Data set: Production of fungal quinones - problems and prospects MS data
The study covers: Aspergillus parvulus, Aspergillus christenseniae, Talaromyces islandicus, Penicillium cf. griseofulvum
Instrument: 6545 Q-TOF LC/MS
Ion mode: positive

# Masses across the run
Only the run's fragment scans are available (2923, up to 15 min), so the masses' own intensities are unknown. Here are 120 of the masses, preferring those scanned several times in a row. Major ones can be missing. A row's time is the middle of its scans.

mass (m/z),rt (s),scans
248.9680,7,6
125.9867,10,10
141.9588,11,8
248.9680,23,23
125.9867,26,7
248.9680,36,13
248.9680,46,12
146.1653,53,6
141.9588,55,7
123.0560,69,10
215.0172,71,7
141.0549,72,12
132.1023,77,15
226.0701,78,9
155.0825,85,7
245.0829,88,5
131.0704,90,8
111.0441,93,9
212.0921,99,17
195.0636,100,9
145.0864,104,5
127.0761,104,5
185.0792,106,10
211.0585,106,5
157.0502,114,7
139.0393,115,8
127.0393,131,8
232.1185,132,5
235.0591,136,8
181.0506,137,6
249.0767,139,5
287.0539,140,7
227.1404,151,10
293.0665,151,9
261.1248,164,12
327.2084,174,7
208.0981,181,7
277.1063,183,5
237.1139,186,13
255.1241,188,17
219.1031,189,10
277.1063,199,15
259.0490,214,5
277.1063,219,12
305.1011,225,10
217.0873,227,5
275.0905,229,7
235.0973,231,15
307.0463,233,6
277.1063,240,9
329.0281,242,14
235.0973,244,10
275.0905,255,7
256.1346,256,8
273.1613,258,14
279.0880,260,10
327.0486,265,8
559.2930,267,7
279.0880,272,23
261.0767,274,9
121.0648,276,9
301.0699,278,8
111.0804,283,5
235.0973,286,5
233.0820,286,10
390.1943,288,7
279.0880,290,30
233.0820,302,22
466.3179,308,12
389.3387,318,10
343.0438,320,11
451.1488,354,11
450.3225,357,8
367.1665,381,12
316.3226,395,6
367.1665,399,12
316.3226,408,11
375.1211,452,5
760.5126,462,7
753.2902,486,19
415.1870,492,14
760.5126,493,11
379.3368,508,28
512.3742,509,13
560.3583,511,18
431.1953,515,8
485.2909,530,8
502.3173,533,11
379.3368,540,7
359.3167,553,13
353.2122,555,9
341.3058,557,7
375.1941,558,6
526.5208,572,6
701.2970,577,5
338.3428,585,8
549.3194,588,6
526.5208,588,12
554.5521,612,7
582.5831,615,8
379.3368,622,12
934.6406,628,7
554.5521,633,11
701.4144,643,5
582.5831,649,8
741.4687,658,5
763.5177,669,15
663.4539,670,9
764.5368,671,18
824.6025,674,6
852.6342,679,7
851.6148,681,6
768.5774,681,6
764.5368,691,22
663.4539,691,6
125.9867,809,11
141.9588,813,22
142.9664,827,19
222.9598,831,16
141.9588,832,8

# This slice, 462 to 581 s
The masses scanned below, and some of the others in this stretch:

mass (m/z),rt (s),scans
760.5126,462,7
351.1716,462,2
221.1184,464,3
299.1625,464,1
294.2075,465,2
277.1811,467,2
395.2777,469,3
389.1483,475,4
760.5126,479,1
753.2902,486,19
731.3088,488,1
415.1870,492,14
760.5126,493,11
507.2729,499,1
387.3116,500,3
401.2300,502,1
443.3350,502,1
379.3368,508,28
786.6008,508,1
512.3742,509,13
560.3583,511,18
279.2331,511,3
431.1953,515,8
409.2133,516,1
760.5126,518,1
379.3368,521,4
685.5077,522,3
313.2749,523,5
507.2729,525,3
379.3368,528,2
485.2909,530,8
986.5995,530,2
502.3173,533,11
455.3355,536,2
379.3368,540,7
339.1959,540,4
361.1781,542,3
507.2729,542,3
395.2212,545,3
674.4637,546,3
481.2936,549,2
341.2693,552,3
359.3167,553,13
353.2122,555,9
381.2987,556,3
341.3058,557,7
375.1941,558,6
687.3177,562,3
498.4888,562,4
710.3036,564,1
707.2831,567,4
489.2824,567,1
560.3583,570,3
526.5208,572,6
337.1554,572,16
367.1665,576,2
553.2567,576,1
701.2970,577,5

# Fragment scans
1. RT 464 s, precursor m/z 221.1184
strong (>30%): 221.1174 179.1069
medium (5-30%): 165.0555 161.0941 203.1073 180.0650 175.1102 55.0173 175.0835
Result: The ion is C13H17O3+. This scan alone may not settle the call.

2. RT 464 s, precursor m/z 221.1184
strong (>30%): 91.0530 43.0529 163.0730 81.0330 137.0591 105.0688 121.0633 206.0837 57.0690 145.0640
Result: C13H17O3+; most likely C13H16O3 as [M+H]+. No structure assigned. (p = 0.77).
Candidates for C13H16O3 [M+H]+, with the chance of each: pibecarb, CC(C)(C)C(=O)OCC(=O)c1ccccc1, p=0.09; 2-but-3-en-2-yl-3,4-dimethoxybenzaldehyde, C=CC(C)c1c(C=O)ccc(OC)c1OC, p=0.03; something else, p=0.88
Annotated peaks: m/z 145.0640 C10H9O+ (loss of C3H8O2); m/z 137.0591 C8H9O2+ (loss of C5H8O); m/z 121.0633 C8H9O+; m/z 105.0688 C8H9+; m/z 91.0530 C7H7+; m/z 81.0330 C5H5O+; m/z 57.0690 C4H9+

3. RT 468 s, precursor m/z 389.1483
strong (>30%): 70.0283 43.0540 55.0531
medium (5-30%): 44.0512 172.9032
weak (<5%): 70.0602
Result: Ion formula probably C21H22N2NaO4+. This ion alone may not settle the call. (p = 0.51).
Annotated peaks: m/z 70.0283 C3H4NO+; m/z 55.0531 C4H7+; m/z 43.0540 C3H7+

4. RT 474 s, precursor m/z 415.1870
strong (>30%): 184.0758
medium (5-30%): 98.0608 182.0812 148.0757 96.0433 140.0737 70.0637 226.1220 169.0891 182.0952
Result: Formula: undetermined. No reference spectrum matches.

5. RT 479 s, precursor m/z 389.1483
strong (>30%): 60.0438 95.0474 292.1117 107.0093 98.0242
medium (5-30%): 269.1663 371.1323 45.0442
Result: C21H22N2NaO4+; most likely C21H22N2O4 as [M+Na]+. No structure assigned. This ion alone may not settle the call. (p = 0.80).
Annotated peaks: m/z 98.0242 C4H4NO2+; m/z 95.0474 C4H8NaO+; m/z 60.0438 C2H6NO+

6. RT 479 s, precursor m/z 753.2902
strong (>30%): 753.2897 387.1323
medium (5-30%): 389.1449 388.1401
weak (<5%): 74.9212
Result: Candidate ion formulas, none certain: C41H46NaO12+, score 0.09. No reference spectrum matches.

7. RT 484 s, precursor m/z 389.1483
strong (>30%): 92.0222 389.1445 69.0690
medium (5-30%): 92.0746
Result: C21H22N2NaO4+; most likely C21H22N2O4 as [M+Na]+. No structure assigned. This ion alone may not settle the call. (p = 0.89).
Annotated peaks: m/z 389.1445 C21H22N2NaO4+ precursor; m/z 69.0690 C5H9+

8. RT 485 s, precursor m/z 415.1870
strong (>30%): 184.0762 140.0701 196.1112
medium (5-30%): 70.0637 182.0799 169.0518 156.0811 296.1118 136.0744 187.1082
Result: By mass alone: 156.0811 C11H10N+. Formula: undetermined. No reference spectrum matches.

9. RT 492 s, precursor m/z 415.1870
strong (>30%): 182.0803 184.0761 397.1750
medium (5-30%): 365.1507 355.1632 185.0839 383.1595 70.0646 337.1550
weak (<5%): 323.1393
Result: Precursor loses H2O to 397.1750. Candidate ion formulas, none certain: C22H27N2O6+, score 0.86. If right, neutral C22H26N2O6, [M+H]+. Assuming C22H27N2O6+: fragment formulas: 397.1750 C22H25N2O5+, 383.1595 C21H23N2O5+, 355.1632 C20H23N2O4+, 337.1550 C20H21N2O3+, 323.1393 C19H19N2O3+, 184.0761 C12H10NO+, 182.0803 C9H12NO3+, 70.0646 C4H8N+. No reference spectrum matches.

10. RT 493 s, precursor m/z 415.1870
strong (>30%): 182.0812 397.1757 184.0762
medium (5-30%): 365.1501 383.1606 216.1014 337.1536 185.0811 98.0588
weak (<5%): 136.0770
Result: Candidate ion formulas, none certain: C22H27N2O6+, score 0.82. If right, neutral C22H26N2O6, [M+H]+. Assuming C22H27N2O6+: assigned ions: 397.1757 C22H25N2O5+, 383.1606 C21H23N2O5+, 365.1501 C21H21N2O4+, 337.1536 C20H21N2O3+, 216.1014 C13H14NO2+, 184.0762 C12H10NO+, 182.0812 C9H12NO3+, 98.0588 C5H8NO+. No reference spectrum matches.

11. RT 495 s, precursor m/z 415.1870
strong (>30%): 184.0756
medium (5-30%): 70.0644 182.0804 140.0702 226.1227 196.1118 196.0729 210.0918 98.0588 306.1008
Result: By mass alone: 70.0644 C4H8N+. Possible markers: 70.0644 (proline immonium). Formula: undetermined. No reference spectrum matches.

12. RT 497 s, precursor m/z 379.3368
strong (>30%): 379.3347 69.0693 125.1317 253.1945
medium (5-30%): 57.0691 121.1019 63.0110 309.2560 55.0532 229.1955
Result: Ion formula probably C28H43+. (p = 0.88).
Annotated peaks: m/z 379.3347 C28H43+ precursor; m/z 309.2560 C23H33+ (loss of C5H10); m/z 253.1945 C19H25+; m/z 229.1955 C17H25+; m/z 125.1317 C9H17+; m/z 69.0693 C5H9+; m/z 57.0691 C4H9+; m/z 55.0532 C4H7+

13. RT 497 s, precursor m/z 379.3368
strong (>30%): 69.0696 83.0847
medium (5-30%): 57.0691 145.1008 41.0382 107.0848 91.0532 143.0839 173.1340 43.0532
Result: The ion is C28H43+. This scan alone may not settle the call. (p = 0.98).
Candidates, with the chance of each: Ergosterol, CC(C)C(C)C=CC(C)C1CCC2C3=CC=C4CC(O)CCC4(C)C3CCC21C as [M+H-H2O]+, p=0.23; CC(C)C(C)C=CC(C)C1CCC2C3C(O)C=C4CC(O)CCC4(C)C3CCC12C as [M+H-2H2O]+, p=0.07; CC1=C(C=CC2=CCCC3(C)C2CCC3C(C)C=CC(C)C(C)C)CC(O)CC1 as [M+H-H2O]+, p=0.04; ergosta-7,22-diene-3beta,6beta-diol, CC(C)C(C)C=CC(C)C1CCC2C3=CC(O)C4CC(O)CCC4(C)C3CCC21C as [M+H-2H2O]+, p=0.03; something else, p=0.63
Annotated peaks: m/z 145.1008 C11H13+; m/z 107.0848 C8H11+; m/z 91.0532 C7H7+; m/z 83.0847 C6H11+; m/z 69.0696 C5H9+; m/z 57.0691 C4H9+; m/z 43.0532 C3H7+; m/z 41.0382 C3H5+

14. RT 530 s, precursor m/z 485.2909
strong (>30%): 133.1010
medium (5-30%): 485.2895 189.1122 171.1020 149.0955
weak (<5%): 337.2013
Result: Level 3: C29H40O6 | [M+H]+ | CCCC1OC(c2ccc(CCC)cc2)OC2C(C(O)CO)OC(c3ccc(CCC)cc3)OC12 or isomer.
Annotated peaks: m/z 485.2895 C29H41O6+ precursor; m/z 149.0955 C10H13O+; m/z 133.1010 C10H13+

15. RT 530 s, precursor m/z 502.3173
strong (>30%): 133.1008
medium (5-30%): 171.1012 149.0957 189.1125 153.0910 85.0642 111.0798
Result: Elutes with scan 14, and together they fit one molecule, C29H40O6, as [M+H]+ there and [M+NH4]+ here. Level 3: C29H40O6 | [M+NH4]+ | c1cc(C2OC(CCC)C3OC(c4ccc(CCC)cc4)OC(C(O)CO)C3O2)ccc1CCC or isomer.
Annotated peaks: m/z 189.1125 C9H17O4+; m/z 171.1012 C9H15O3+; m/z 153.0910 C9H13O2+; m/z 149.0957 C10H13O+; m/z 133.1008 C10H13+; m/z 85.0642 C5H9O+

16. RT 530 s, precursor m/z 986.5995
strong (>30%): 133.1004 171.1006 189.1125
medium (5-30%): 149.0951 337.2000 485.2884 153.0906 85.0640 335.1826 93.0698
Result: Appears at about the same time as scan 14, and the two masses fit one molecule, C29H40O6, as [M+H]+ there and [2M+NH4]+ here. Likely CCCc1ccc(C2OC(C(O)CO)C3OC(c4ccc(CCC)cc4)OC(CCC)C3O2)cc1 or a close isomer (C29H40O6, [2M+NH4]+). This ion alone may not settle the call. (p = 0.80).
Annotated peaks: m/z 485.2884 C29H41O6+; m/z 337.2000 C19H29O5+; m/z 335.1826 C19H27O5+; m/z 189.1125 C9H17O4+; m/z 171.1006 C9H15O3+; m/z 153.0906 C9H13O2+; m/z 149.0951 C10H13O+; m/z 133.1004 C10H13+; m/z 93.0698 C7H9+; m/z 85.0640 C5H9O+

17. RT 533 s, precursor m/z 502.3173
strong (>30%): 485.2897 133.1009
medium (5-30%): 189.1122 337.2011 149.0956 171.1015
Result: Appears at about the same time as scan 16, and together they fit one molecule, C29H40O6, as [2M+NH4]+ there and [M+NH4]+ here. [M+NH4]+ of C29H40O6; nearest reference CCCc1ccc(C2OC(C(O)CO)C3OC(c4ccc(CCC)cc4)OC(CCC)C3O2)cc1, or a close isomer.
Annotated peaks: m/z 485.2897 C29H41O6+ (loss of NH3); m/z 189.1122 C9H17O4+; m/z 171.1015 C9H15O3+; m/z 149.0956 C10H13O+; m/z 133.1009 C10H13+

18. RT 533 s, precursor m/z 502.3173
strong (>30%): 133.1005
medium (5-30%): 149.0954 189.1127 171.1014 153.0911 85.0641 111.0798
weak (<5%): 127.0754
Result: Comes out with scan 16, and the two masses fit one molecule, C29H40O6, as [2M+NH4]+ there and [M+NH4]+ here. Level 3: C29H40O6 | [M+NH4]+ | CCCc1ccc(C2OC(C(O)CO)C3OC(c4ccc(CCC)cc4)OC(CCC)C3O2)cc1 or isomer.
Annotated peaks: m/z 189.1127 C9H17O4+; m/z 171.1014 C9H15O3+; m/z 153.0911 C9H13O2+; m/z 149.0954 C10H13O+; m/z 133.1005 C10H13+; m/z 85.0641 C5H9O+

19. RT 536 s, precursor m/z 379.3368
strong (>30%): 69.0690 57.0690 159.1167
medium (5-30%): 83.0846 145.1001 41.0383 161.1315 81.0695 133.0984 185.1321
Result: The ion is C28H43+. (p = 1.00). Likely class: Steroids and steroid derivatives.
Candidates, with the chance of each: Ergosterol, CC(C)C(C)C=CC(C)C1CCC2C3=CC=C4CC(O)CCC4(C)C3CCC21C as [M+H-H2O]+, p=0.26; CC(C)C(C)C=CC(C)C1CCC2C3C(O)C=C4CC(O)CCC4(C)C3CCC12C as [M+H-2H2O]+, p=0.08; CC1=C(C=CC2=CCCC3(C)C2CCC3C(C)C=CC(C)C(C)C)CC(O)CC1 as [M+H-H2O]+, p=0.04; ergosta-7,22-diene-3beta,6beta-diol, CC(C)C(C)C=CC(C)C1CCC2C3=CC(O)C4CC(O)CCC4(C)C3CCC21C as [M+H-2H2O]+, p=0.03; something else, p=0.59
Annotated peaks: m/z 185.1321 C14H17+; m/z 161.1315 C12H17+; m/z 159.1167 C12H15+; m/z 145.1001 C11H13+; m/z 83.0846 C6H11+; m/z 81.0695 C6H9+; m/z 69.0690 C5H9+; m/z 57.0690 C4H9+; m/z 41.0383 C3H5+

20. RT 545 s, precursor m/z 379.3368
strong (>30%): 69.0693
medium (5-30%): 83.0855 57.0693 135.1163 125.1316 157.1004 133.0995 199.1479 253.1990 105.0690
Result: The ion is C28H43+. (p = 1.00). Likely class: Steroids and steroid derivatives.
Candidates, with the chance of each: Ergosterol, CC(C)C(C)C=CC(C)C1CCC2C3=CC=C4CC(O)CCC4(C)C3CCC21C as [M+H-H2O]+, p=0.26; CC(C)C(C)C=CC(C)C1CCC2C3C(O)C=C4CC(O)CCC4(C)C3CCC12C as [M+H-2H2O]+, p=0.08; CC1=C(C=CC2=CCCC3(C)C2CCC3C(C)C=CC(C)C(C)C)CC(O)CC1 as [M+H-H2O]+, p=0.04; ergosta-7,22-diene-3beta,6beta-diol, CC(C)C(C)C=CC(C)C1CCC2C3=CC(O)C4CC(O)CCC4(C)C3CCC21C as [M+H-2H2O]+, p=0.03; something else, p=0.59
Annotated peaks: m/z 199.1479 C15H19+; m/z 157.1004 C12H13+; m/z 135.1163 C10H15+; m/z 125.1316 C9H17+; m/z 105.0690 C8H9+; m/z 83.0855 C6H11+; m/z 69.0693 C5H9+; m/z 57.0693 C4H9+

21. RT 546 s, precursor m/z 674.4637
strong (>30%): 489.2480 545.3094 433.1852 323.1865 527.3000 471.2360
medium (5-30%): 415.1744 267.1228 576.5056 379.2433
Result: The ion is C39H64NO8+. (p = 0.94). Likely class: Benzene and substituted derivatives.
Annotated peaks: m/z 545.3094 C31H45O8+; m/z 489.2480 C27H37O8+; m/z 433.1852 C23H29O8+; m/z 323.1865 C21H25NO2+•; m/z 267.1228 C14H19O5+

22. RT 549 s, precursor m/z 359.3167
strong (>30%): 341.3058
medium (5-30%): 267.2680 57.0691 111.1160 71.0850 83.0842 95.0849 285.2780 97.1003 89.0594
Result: C21H42O4, [M+H]+: MG 18:0 or an isomer (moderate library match).
Annotated peaks: m/z 341.3058 C21H41O3+ (loss of H2O); m/z 285.2780 C18H37O2+ (loss of C3H6O2); m/z 267.2680 C18H35O+ (loss of C3H8O3); m/z 111.1160 C8H15+; m/z 97.1003 C7H13+; m/z 95.0849 C7H11+; m/z 83.0842 C6H11+; m/z 71.0850 C5H11+; m/z 57.0691 C4H9+

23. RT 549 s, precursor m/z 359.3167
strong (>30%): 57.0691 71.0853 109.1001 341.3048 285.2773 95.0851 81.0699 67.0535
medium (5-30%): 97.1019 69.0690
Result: [M+H]+ of C21H42O4. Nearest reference: MG 18:0; the fit is partial. Branching and the place of the chain on the backbone are not determined.
Annotated peaks: m/z 341.3048 C21H41O3+ (loss of H2O); m/z 109.1001 C8H13+; m/z 97.1019 C7H13+; m/z 95.0851 C7H11+; m/z 81.0699 C6H9+; m/z 71.0853 C5H11+; m/z 69.0690 C5H9+; m/z 67.0535 C5H7+; m/z 57.0691 C4H9+

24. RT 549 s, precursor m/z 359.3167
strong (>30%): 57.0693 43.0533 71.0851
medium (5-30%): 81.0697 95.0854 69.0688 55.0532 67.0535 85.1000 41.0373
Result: C21H43O4+; most likely C21H42O4 as [M+H]+. No structure assigned. (p = 0.99).
Annotated peaks: m/z 95.0854 C7H11+; m/z 85.1000 C6H13+; m/z 81.0697 C6H9+; m/z 71.0851 C5H11+; m/z 69.0688 C5H9+; m/z 67.0535 C5H7+; m/z 57.0693 C4H9+; m/z 55.0532 C4H7+; m/z 43.0533 C3H7+

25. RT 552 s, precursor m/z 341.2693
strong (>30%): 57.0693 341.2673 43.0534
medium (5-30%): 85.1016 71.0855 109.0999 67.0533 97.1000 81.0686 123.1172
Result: The ion is C20H37O4+. (p = 0.95).
Annotated peaks: m/z 341.2673 C20H37O4+ precursor; m/z 123.1172 C9H15+; m/z 109.0999 C8H13+; m/z 97.1000 C7H13+; m/z 85.1016 C6H13+; m/z 81.0686 C6H9+; m/z 71.0855 C5H11+; m/z 67.0533 C5H7+; m/z 57.0693 C4H9+; m/z 43.0534 C3H7+

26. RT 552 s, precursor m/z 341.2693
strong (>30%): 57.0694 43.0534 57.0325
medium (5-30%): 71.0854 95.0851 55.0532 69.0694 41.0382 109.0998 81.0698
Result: The ion is C20H37O4+. (p = 0.95).
Annotated peaks: m/z 109.0998 C8H13+; m/z 95.0851 C7H11+; m/z 81.0698 C6H9+; m/z 71.0854 C5H11+; m/z 69.0694 C5H9+; m/z 57.0694 C4H9+; m/z 57.0325 C3H5O+; m/z 55.0532 C4H7+; m/z 43.0534 C3H7+; m/z 41.0382 C3H5+

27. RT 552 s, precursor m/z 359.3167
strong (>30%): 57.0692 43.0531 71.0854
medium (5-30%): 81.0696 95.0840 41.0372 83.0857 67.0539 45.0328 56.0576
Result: C21H43O4+; most likely C21H42O4 as [M+H]+. No structure assigned. (p = 0.97).
Annotated peaks: m/z 83.0857 C6H11+; m/z 81.0696 C6H9+; m/z 71.0854 C5H11+; m/z 67.0539 C5H7+; m/z 57.0692 C4H9+; m/z 45.0328 C2H5O+; m/z 43.0531 C3H7+

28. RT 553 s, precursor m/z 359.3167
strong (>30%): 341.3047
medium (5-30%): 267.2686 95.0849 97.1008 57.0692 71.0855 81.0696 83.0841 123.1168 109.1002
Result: Tentative: MG 18:0 (C21H42O4, [M+H]+). Branching and the place of the chain on the backbone are not determined.
Annotated peaks: m/z 341.3047 C21H41O3+ (loss of H2O); m/z 267.2686 C18H35O+ (loss of C3H8O3); m/z 123.1168 C9H15+; m/z 109.1002 C8H13+; m/z 97.1008 C7H13+; m/z 95.0849 C7H11+; m/z 83.0841 C6H11+; m/z 81.0696 C6H9+; m/z 71.0855 C5H11+; m/z 57.0692 C4H9+

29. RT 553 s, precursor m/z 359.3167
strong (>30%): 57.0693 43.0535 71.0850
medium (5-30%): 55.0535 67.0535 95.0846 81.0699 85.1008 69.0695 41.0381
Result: C21H43O4+; most likely C21H42O4 as [M+H]+. No structure assigned. (p = 0.99).
Annotated peaks: m/z 95.0846 C7H11+; m/z 85.1008 C6H13+; m/z 81.0699 C6H9+; m/z 71.0850 C5H11+; m/z 69.0695 C5H9+; m/z 67.0535 C5H7+; m/z 57.0693 C4H9+; m/z 55.0535 C4H7+; m/z 43.0535 C3H7+; m/z 41.0381 C3H5+

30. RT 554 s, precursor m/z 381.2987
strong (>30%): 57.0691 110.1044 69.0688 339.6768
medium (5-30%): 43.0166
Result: Appears at about the same time as scan 22, and the two masses fit one molecule, C21H42O4, as [M+H]+ there and [M+Na]+ here. That would make the ion C21H42NaO4+.
Annotated peaks: m/z 69.0688 C5H9+; m/z 57.0691 C4H9+

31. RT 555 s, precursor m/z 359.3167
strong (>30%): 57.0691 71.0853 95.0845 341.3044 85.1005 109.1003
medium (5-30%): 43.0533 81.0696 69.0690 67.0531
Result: C21H42O4, seen as [M+H]+: MG 18:0.
Annotated peaks: m/z 341.3044 C21H41O3+ (loss of H2O); m/z 109.1003 C8H13+; m/z 95.0845 C7H11+; m/z 85.1005 C6H13+; m/z 81.0696 C6H9+; m/z 71.0853 C5H11+; m/z 69.0690 C5H9+; m/z 67.0531 C5H7+; m/z 57.0691 C4H9+

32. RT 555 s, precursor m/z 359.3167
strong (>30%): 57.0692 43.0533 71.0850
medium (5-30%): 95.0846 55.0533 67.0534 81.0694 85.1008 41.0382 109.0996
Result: C21H43O4+; most likely C21H42O4 as [M+H]+. No structure assigned. (p = 0.99).
Annotated peaks: m/z 95.0846 C7H11+; m/z 85.1008 C6H13+; m/z 81.0694 C6H9+; m/z 71.0850 C5H11+; m/z 67.0534 C5H7+; m/z 57.0692 C4H9+; m/z 55.0533 C4H7+; m/z 43.0533 C3H7+; m/z 41.0382 C3H5+

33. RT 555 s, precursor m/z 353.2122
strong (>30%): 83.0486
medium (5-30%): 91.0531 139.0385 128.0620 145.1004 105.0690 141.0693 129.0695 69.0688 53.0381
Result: C23H29O3+; most likely C23H28O3 as [M+H]+. No structure assigned. (p = 0.76).
Candidates for C23H28O3 [M+H]+, with the chance of each: Citreoviripyrone A, COc1cc(=O)oc(C=CC=CC2C(C)C3(C)C=C(C)C=C(C)C23)c1C, p=0.23; Citreomontanin, CC=C(C)C=C(C)C=C(C)C=CC=CC=Cc1oc(=O)cc(OC)c1C, p=0.05; COc1oc(CCC(C)=CC(C)=Cc2ccc(C)cc2)c(C)c(=O)c1C, p=0.04; CCC=C(C)C=C(C)C=CC=CC=CC=Cc1oc(=O)cc(OC)c1C, p=0.04; something else, p=0.64
Annotated peaks: m/z 145.1004 C11H13+; m/z 141.0693 C11H9+; m/z 139.0385 C7H7O3+; m/z 129.0695 C10H9+; m/z 128.0620 C10H8+•; m/z 105.0690 C8H9+; m/z 91.0531 C7H7+; m/z 83.0486 C5H7O+; m/z 69.0688 C5H9+; m/z 53.0381 C4H5+

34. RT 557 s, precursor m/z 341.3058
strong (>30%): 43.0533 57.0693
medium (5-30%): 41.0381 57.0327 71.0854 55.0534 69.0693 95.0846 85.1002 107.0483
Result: Appears at about the same time as scan 31, and together they fit one molecule, C21H42O4, as [M+H]+ there and [M+H-H2O]+ here. So this ion is probably C21H41O3+.
Annotated peaks: m/z 107.0483 C7H7O+; m/z 95.0846 C7H11+; m/z 85.1002 C6H13+; m/z 71.0854 C5H11+; m/z 69.0693 C5H9+; m/z 57.0693 C4H9+; m/z 57.0327 C3H5O+; m/z 55.0534 C4H7+; m/z 43.0533 C3H7+; m/z 41.0381 C3H5+

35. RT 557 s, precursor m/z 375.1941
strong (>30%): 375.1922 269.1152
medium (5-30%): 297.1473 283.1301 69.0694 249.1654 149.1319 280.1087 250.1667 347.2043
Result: Comes out with scan 33, and the two masses fit one molecule, C23H28O3, as [M+H]+ there and [M+Na]+ here. So this ion is probably C23H28NaO3+.
Annotated peaks: m/z 375.1922 C23H28NaO3+ precursor; m/z 297.1473 C19H21O3+ (loss of C4H7Na); m/z 149.1319 C11H17+; m/z 69.0694 C5H9+

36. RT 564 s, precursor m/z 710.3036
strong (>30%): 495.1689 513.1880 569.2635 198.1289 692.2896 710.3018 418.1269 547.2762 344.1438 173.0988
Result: Precursor loses H2O to 692.2896. Formula: undetermined. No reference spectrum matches.

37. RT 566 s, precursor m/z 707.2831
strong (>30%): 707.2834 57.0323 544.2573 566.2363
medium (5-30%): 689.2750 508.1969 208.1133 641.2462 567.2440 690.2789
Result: By mass alone: 57.0323 C3H5O+. Formula: undetermined. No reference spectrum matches.

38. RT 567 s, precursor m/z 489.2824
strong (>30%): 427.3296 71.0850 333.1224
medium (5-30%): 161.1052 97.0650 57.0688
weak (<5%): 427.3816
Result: By mass alone: 97.0650 C6H9O+, 71.0850 C5H11+, 57.0688 C4H9+. Formula: undetermined. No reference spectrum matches.

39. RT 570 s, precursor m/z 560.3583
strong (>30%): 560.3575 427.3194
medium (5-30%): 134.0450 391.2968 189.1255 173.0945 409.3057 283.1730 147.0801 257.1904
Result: Formula: undetermined. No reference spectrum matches.

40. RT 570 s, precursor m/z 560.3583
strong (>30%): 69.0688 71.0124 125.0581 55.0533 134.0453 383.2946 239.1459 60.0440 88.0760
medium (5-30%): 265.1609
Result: Ion formula probably C32H50NO7+. This spectrum alone may not be enough to confirm it. (p = 0.66).
Annotated peaks: m/z 383.2946 C26H39O2+; m/z 134.0453 C4H8NO4+; m/z 88.0760 C4H10NO+; m/z 71.0124 C3H3O2+; m/z 69.0688 C5H9+; m/z 60.0440 C2H6NO+; m/z 55.0533 C4H7+

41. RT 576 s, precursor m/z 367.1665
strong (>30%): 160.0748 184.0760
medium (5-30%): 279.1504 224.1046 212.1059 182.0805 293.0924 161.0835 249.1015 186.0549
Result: Candidate ion formulas, none certain: C13H27N4O6S+, score 0.22. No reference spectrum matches.

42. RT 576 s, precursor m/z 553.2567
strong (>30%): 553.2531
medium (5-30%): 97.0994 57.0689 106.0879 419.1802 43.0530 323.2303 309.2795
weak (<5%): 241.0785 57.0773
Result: By mass alone: 57.0689 C4H9+. Formula: undetermined. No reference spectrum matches.

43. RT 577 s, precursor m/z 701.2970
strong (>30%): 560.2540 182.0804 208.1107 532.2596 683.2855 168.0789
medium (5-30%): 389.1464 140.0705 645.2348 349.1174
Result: By mass alone: 140.0705 C7H10NO2+. Candidate ion formulas, none certain: C37H45F3N2O6P+, score 0.49; C38H45ClF3N2O5+, score 0.49. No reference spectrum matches.

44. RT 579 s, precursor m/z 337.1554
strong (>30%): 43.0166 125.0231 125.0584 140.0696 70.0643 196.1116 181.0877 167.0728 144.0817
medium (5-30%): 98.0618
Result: Ion formula probably C20H21N2O3+. (p = 0.61).
Annotated peaks: m/z 196.1116 C14H14N+; m/z 181.0877 C13H11N+•; m/z 167.0728 C12H9N+•; m/z 140.0696 C7H10NO2+; m/z 125.0584 C7H9O2+; m/z 125.0231 C6H5O3+; m/z 70.0643 C4H8N+

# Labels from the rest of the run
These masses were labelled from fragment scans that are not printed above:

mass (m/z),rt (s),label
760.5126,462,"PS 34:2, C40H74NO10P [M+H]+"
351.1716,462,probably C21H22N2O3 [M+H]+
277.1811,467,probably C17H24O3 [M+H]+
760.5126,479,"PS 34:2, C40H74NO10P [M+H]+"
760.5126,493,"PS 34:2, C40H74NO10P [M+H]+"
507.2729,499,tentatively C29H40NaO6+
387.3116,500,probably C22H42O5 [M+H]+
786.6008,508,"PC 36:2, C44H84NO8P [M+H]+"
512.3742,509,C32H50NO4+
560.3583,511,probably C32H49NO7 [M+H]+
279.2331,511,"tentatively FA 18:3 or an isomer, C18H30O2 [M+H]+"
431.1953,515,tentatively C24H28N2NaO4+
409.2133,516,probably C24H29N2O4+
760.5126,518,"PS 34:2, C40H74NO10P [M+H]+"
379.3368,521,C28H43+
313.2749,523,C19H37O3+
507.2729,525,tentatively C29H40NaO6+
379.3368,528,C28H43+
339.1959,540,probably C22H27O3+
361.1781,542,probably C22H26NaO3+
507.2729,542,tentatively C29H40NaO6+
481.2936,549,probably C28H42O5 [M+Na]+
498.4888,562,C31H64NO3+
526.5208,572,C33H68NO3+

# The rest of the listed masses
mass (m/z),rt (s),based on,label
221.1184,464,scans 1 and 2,probably C13H16O3 [M+H]+
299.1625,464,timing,probably [M+Na]+ of the molecule that gives 277.1811 (C17H24O3)
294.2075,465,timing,probably [M+NH4]+ of the molecule that gives 277.1811 (C17H24O3)
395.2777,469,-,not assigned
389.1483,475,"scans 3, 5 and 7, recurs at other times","probably C21H22N2O4 [M+Na]+ (perhaps background, or a peak's tail)"
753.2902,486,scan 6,not assigned
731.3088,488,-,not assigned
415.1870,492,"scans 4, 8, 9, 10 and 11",not assigned
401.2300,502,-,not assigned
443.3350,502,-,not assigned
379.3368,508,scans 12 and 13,tentatively C28H43+
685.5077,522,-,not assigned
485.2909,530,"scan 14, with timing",probably [M+H]+ of the molecule that gives 986.5995 (C29H40O6)
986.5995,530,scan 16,"likely CCCc1ccc(C2OC(C(O)CO)C3OC(c4ccc(CCC)cc4)OC(CCC)C3O2)cc1 or an isomer, C29H40O6 [2M+NH4]+"
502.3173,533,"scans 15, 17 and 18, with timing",probably [M+NH4]+ of the molecule that gives 986.5995 (C29H40O6)
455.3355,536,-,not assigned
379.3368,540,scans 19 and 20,C28H43+
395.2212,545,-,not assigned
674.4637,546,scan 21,C39H64NO8+
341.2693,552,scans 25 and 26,C20H37O4+
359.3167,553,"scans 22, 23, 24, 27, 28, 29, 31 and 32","putatively MG 18:0, C21H42O4 [M+H]+"
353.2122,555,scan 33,probably C23H28O3 [M+H]+
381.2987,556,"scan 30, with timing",probably [M+Na]+ of the molecule that gives 359.3167 (putatively MG 18:0)
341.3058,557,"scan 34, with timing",probably [M+H-H2O]+ of the molecule that gives 359.3167 (putatively MG 18:0)
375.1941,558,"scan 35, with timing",probably [M+Na]+ of the molecule that gives 353.2122 (C23H28O3)
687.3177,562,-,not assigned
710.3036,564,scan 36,not assigned
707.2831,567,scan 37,not assigned
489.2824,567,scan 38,not assigned
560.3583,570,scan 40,tentatively C32H50NO7+
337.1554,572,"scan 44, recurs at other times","tentatively C20H21N2O3+ (perhaps background, or a peak's tail)"
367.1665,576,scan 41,not assigned
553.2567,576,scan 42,not assigned
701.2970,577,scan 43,not assigned

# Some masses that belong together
- At 467 s, 3 masses probably come from one molecule, C17H24O3: 277.1811 [M+H]+, 299.1625 [M+Na]+ and 294.2075 [M+NH4]+.
- At 530 s, 3 masses probably come from one molecule, likely CCCc1ccc(C2OC(C(O)CO)C3OC(c4ccc(CCC)cc4)OC(CCC)C3O2)cc1 or an isomer (C29H40O6): 986.5995 [2M+NH4]+, 485.2909 [M+H]+ and 502.3173 [M+NH4]+.
- At 553 s, 3 masses probably come from one molecule, putatively MG 18:0 (C21H42O4): 359.3167 [M+H]+, 381.2987 [M+Na]+ and 341.3058 [M+H-H2O]+.
- At 555 s, 2 masses probably come from one molecule, C23H28O3: 353.2122 [M+H]+ and 375.1941 [M+Na]+.